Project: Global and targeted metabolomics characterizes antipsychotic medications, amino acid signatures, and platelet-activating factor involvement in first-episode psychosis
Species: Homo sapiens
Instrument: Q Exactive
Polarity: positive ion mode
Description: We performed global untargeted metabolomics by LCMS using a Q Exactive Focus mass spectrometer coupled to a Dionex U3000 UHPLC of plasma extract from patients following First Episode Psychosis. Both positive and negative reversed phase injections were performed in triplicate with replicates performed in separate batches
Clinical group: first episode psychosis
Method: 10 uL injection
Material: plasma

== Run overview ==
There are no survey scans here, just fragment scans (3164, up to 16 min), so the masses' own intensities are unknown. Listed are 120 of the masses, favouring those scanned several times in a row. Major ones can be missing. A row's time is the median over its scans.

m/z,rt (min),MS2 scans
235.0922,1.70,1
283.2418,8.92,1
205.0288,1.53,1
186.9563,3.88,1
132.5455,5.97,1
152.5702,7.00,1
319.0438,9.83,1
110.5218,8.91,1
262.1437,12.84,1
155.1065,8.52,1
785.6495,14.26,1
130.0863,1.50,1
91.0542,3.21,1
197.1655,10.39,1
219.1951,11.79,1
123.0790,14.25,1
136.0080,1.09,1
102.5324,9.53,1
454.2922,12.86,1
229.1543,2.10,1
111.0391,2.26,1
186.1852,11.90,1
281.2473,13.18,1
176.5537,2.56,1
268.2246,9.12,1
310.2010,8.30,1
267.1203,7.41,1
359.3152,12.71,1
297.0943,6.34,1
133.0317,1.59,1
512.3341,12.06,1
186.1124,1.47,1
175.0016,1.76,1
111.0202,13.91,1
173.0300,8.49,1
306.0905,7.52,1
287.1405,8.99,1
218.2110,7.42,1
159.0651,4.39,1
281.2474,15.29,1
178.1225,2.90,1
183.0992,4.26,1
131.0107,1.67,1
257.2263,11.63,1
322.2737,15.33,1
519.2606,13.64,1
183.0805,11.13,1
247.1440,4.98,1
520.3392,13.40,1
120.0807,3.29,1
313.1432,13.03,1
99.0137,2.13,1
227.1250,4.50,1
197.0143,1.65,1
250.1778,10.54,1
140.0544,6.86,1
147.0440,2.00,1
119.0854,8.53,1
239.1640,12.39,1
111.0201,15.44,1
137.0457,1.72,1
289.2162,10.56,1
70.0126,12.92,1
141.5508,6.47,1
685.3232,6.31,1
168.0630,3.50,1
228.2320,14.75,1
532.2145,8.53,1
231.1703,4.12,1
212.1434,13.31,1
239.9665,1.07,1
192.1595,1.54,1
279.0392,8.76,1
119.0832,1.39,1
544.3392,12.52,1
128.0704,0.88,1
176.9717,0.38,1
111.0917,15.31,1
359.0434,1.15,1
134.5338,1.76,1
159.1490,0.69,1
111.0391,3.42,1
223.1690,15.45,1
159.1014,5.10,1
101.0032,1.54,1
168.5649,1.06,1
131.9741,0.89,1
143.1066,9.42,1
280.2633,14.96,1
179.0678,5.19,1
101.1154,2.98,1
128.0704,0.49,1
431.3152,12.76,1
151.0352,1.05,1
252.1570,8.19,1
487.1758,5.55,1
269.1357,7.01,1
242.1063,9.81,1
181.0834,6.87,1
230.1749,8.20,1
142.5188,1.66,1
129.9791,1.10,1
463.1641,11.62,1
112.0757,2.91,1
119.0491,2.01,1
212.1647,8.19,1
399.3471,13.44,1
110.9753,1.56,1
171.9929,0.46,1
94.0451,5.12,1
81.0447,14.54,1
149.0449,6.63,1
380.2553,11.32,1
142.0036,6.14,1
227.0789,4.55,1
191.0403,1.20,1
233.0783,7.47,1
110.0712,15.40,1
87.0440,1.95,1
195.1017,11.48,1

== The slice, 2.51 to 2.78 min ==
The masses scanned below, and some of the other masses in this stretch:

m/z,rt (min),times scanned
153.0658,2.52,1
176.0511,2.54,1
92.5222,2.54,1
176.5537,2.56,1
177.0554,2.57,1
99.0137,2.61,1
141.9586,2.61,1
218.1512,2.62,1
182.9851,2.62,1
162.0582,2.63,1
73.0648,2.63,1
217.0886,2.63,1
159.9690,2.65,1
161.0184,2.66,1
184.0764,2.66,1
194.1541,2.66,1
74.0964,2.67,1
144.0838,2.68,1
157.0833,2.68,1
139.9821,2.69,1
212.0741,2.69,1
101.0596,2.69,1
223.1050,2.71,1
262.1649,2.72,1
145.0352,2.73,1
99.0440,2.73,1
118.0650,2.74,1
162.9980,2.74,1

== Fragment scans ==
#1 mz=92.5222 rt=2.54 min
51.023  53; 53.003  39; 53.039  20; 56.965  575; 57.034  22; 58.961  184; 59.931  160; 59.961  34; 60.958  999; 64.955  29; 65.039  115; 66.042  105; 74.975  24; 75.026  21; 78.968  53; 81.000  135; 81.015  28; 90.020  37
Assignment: No confident match or formula.

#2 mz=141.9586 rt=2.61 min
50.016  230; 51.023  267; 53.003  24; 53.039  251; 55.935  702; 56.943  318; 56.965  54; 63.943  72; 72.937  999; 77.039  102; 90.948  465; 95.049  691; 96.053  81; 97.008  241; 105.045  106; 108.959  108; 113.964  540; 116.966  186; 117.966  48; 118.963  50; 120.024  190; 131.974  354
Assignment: Likely iron adduct ion: FeC3H4NO2+. (p = 0.97)

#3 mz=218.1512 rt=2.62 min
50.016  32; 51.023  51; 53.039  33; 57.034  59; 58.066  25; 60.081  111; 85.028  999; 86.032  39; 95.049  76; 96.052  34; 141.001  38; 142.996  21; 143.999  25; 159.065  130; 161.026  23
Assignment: Composition C12H21NNaO+; not identified further. This ion alone may not settle the call. Some main peaks are unassigned, so the spectrum may be mixed.

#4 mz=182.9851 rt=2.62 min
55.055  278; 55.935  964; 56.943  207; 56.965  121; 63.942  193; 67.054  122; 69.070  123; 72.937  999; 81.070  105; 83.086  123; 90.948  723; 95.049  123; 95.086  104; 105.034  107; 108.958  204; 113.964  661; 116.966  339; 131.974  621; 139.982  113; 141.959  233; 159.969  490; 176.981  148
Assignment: Reads as inorganic or metal-containing ion. (p = 0.80)

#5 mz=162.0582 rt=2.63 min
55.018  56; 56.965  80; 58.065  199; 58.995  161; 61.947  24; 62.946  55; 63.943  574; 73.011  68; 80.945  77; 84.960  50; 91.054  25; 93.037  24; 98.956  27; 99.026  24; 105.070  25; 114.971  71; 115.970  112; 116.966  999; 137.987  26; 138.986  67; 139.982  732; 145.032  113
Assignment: Best ion formula, uncertain: C6H12NO2S+. This spectrum alone may not be enough to confirm it. Some main peaks are unassigned, so the spectrum may be mixed.

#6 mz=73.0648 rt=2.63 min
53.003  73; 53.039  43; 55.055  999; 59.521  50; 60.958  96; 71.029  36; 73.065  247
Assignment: Likely formula C4H8O ([M+H]+, ion C4H9O+). (p = 0.96). Likely class: Organooxygen compounds.
Possible structures for C4H8O [M+H]+ (probability):
2-methylpropanal, CC(C)C=O 0.33
Butanone, CCC(C)=O 0.11
something else 0.56
Peak assignments:
55.055 = C4H7+ (loss of H2O)
73.065 = precursor

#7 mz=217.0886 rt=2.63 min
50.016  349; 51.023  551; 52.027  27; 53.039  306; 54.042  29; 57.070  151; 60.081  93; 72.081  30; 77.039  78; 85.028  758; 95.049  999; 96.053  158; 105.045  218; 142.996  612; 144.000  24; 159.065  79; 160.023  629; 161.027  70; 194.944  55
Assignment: By mass alone: 85.028 C4H5O2+, 57.070 C4H9+, 53.039 C4H5+, 51.023 C4H3+. Often a marker: 85.028 (the acylcarnitine marker); isomers are possible.

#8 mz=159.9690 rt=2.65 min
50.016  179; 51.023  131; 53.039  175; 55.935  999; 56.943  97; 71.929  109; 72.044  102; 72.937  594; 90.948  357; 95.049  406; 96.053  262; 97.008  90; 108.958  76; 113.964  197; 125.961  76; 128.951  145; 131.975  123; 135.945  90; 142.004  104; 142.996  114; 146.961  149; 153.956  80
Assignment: Likely iron adduct ion: FeC3H6NO3+. (p = 0.97)

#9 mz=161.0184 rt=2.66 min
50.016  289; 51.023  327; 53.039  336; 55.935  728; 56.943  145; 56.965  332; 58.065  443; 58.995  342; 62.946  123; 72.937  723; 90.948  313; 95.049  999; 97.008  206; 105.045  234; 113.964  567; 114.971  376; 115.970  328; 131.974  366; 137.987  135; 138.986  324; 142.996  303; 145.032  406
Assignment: No confident match or formula.

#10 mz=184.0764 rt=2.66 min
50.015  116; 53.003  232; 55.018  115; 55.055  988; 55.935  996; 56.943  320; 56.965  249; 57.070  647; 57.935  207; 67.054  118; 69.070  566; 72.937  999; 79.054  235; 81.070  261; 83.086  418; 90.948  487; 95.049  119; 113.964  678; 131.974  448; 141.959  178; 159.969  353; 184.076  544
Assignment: Unassigned.

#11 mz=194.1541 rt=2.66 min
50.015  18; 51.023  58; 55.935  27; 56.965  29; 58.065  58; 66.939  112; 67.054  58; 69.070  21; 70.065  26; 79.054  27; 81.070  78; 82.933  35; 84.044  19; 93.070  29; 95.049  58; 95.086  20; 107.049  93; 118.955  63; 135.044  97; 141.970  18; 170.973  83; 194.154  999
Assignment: Best ion formula, uncertain: C12H20NO+. (p = 0.79).
Possible structures for C12H19NO [M+H]+ (probability):
2-ethyl-5-methyl-3-(3-methylfuran-2-yl)pyrrolidine, CCC1NC(C)CC1c1occc1C 0.14
2-ethyl-5-methyl-3-(2-methylfuran-3-yl)pyrrolidine, CCC1NC(C)CC1c1ccoc1C 0.09
2,2,4-trimethyl-3,4,4a,8a-tetrahydro-1H-quinolin-8-ol, CC1CC(C)(C)NC2C(O)=CC=CC12 0.05
CC1(NC=O)C2CCC(C2)C12CCC2 0.03
something else 0.69
Peak assignments:
50.015 = C4H2+•
51.023 = C4H3+ (loss of C8H17NO)
58.065 = C3H8N+ (loss of C9H12O)
67.054 = C5H7+ (loss of C7H13NO)
69.070 = C5H9+ (loss of C7H11NO)
70.065 = C4H8N+ (loss of C8H12O)
79.054 = C6H7+ (loss of C6H13NO)
81.070 = C6H9+ (loss of C6H11NO)
84.044 = C4H6NO+ (loss of C8H14)
93.070 = C7H9+ (loss of C5H11NO)
95.049 = C6H7O+ (loss of C6H13N)
95.086 = C7H11+ (loss of C5H9NO)
107.049 = C7H7O+ (loss of C5H13N)
194.154 = precursor

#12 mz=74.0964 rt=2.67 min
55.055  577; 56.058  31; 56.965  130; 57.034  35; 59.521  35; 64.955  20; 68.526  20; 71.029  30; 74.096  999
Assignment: Best ion formula, uncertain: C4H12N+.

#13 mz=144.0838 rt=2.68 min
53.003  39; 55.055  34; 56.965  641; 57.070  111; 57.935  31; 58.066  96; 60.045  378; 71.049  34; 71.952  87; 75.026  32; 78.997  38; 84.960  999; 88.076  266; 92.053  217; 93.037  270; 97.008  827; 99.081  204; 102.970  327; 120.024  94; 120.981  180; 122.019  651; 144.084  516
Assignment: By mass alone: 58.066 C3H8N+, 57.070 C4H9+.

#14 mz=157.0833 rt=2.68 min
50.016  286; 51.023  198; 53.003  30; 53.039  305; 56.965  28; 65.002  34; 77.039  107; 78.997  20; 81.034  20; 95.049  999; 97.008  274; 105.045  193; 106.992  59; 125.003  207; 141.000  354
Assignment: Best ion formula, uncertain: C6H14NaO3+. This spectrum alone may not be enough to confirm it.

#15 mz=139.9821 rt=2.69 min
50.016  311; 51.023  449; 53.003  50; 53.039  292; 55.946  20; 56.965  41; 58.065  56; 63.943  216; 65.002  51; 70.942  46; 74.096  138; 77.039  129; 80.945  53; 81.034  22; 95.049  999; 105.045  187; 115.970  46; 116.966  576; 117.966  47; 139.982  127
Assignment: Unknown.

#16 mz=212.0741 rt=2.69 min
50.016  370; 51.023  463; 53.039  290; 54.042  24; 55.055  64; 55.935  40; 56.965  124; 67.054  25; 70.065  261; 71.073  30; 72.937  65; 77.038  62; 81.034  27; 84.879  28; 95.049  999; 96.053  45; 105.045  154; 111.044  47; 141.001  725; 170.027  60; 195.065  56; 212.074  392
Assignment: Best ion formula, uncertain: C10H14NO2S+. (p = 0.54).
Possible structures for C10H13NO2S [M+H]+ (probability):
1-(benzenesulfonyl)pyrrolidine, O=S(=O)(c1ccccc1)N1CCCC1 0.44
something else 0.56
Peak assignments:
50.016 = C4H2+•
51.023 = C4H3+ (loss of C6H11NO2S)
53.039 = C4H5+ (loss of C6H9NO2S)
55.055 = C4H7+ (loss of C6H7NO2S)
70.065 = C4H8N+ (loss of C6H6O2S)
77.038 = C6H5+ (loss of C4H9NO2S)
95.049 = C6H7O+ (loss of C4H7NOS)
111.044 = C6H7O2+ (loss of C4H7NS)
141.001 = C6H5O2S+ (loss of C4H9N)
170.027 = C7H8NO2S+ (loss of C3H6)
212.074 = precursor

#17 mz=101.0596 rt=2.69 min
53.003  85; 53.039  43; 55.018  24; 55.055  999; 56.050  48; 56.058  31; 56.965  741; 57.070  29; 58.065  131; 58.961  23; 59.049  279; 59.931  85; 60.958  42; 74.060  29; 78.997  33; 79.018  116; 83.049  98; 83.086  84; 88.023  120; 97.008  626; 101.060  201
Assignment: [M+H]+ of C5H8O2; best candidate, uncertain: 5-valerolactone, O=C1CCCCO1. Some main peaks are unassigned, so the spectrum may be mixed.

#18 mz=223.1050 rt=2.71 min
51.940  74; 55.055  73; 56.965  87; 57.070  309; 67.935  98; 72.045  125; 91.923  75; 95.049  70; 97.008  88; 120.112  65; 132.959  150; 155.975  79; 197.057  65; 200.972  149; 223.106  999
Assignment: By mass alone: 72.045 C3H6NO+, 57.070 C4H9+, 55.055 C4H7+.

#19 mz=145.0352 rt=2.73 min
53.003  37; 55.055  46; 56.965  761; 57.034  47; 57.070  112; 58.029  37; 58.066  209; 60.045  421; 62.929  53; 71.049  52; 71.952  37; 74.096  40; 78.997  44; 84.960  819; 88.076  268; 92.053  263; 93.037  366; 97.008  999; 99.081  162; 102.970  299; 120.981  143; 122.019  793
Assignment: Unassigned.

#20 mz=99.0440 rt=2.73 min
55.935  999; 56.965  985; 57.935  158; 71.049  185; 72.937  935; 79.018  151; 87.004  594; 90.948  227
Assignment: Best ion formula, uncertain: C5H7O2+. This ion alone may not settle the call. Some main peaks are unassigned, so the spectrum may be mixed.

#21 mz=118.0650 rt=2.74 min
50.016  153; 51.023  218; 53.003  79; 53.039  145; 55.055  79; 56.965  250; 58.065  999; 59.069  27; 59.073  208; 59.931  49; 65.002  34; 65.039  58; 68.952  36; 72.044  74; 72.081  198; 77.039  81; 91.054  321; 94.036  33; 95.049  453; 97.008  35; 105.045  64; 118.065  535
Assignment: Composition C8H8N+; not identified further.

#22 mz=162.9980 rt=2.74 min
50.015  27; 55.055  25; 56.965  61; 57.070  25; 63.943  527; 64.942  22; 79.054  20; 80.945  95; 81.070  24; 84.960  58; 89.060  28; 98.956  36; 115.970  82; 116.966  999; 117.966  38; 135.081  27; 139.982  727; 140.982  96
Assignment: Reads as inorganic or metal-containing ion. (p = 0.80)

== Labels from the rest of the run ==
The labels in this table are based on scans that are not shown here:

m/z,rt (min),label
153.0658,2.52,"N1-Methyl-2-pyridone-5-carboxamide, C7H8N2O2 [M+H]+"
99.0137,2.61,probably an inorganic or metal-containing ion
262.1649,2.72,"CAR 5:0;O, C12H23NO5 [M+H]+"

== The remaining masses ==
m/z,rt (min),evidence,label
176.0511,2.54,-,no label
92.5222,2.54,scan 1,no label
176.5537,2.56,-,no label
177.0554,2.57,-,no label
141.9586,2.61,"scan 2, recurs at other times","probably an iron adduct ion (perhaps background, or a peak's tail)"
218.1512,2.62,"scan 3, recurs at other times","probably C12H21NNaO+ (the spectrum may be mixed) (perhaps background, or a peak's tail)"
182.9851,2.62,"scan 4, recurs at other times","probably an inorganic or metal-containing ion (perhaps background, or a peak's tail)"
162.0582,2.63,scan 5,tentatively C6H12NO2S+ (the spectrum may be mixed)
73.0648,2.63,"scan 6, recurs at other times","probably C4H8O [M+H]+ (perhaps background, or a peak's tail)"
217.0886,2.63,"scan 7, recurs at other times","no label (perhaps background, or a peak's tail)"
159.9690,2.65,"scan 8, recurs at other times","probably an iron adduct ion (perhaps background, or a peak's tail)"
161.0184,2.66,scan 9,no label
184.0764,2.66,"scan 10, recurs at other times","no label (perhaps background, or a peak's tail)"
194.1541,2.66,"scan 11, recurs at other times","tentatively C12H20NO+ (perhaps background, or a peak's tail)"
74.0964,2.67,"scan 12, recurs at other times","tentatively C4H12N+ (perhaps background, or a peak's tail)"
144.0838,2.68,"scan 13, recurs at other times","no label (perhaps background, or a peak's tail)"
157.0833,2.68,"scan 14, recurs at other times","tentatively C6H14NaO3+ (perhaps background, or a peak's tail)"
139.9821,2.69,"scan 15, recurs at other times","no label (perhaps background, or a peak's tail)"
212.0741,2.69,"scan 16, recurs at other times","tentatively C10H14NO2S+ (perhaps background, or a peak's tail)"
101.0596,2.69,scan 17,"tentatively 5-valerolactone, C5H8O2 [M+H]+ (the spectrum may be mixed)"
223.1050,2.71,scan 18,no label
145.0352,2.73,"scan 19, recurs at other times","no label (perhaps background, or a peak's tail)"
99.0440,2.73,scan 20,tentatively C5H7O2+ (the spectrum may be mixed)
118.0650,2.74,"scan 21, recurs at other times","probably C8H8N+ (perhaps background, or a peak's tail)"
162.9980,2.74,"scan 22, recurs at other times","probably an inorganic or metal-containing ion (perhaps background, or a peak's tail)"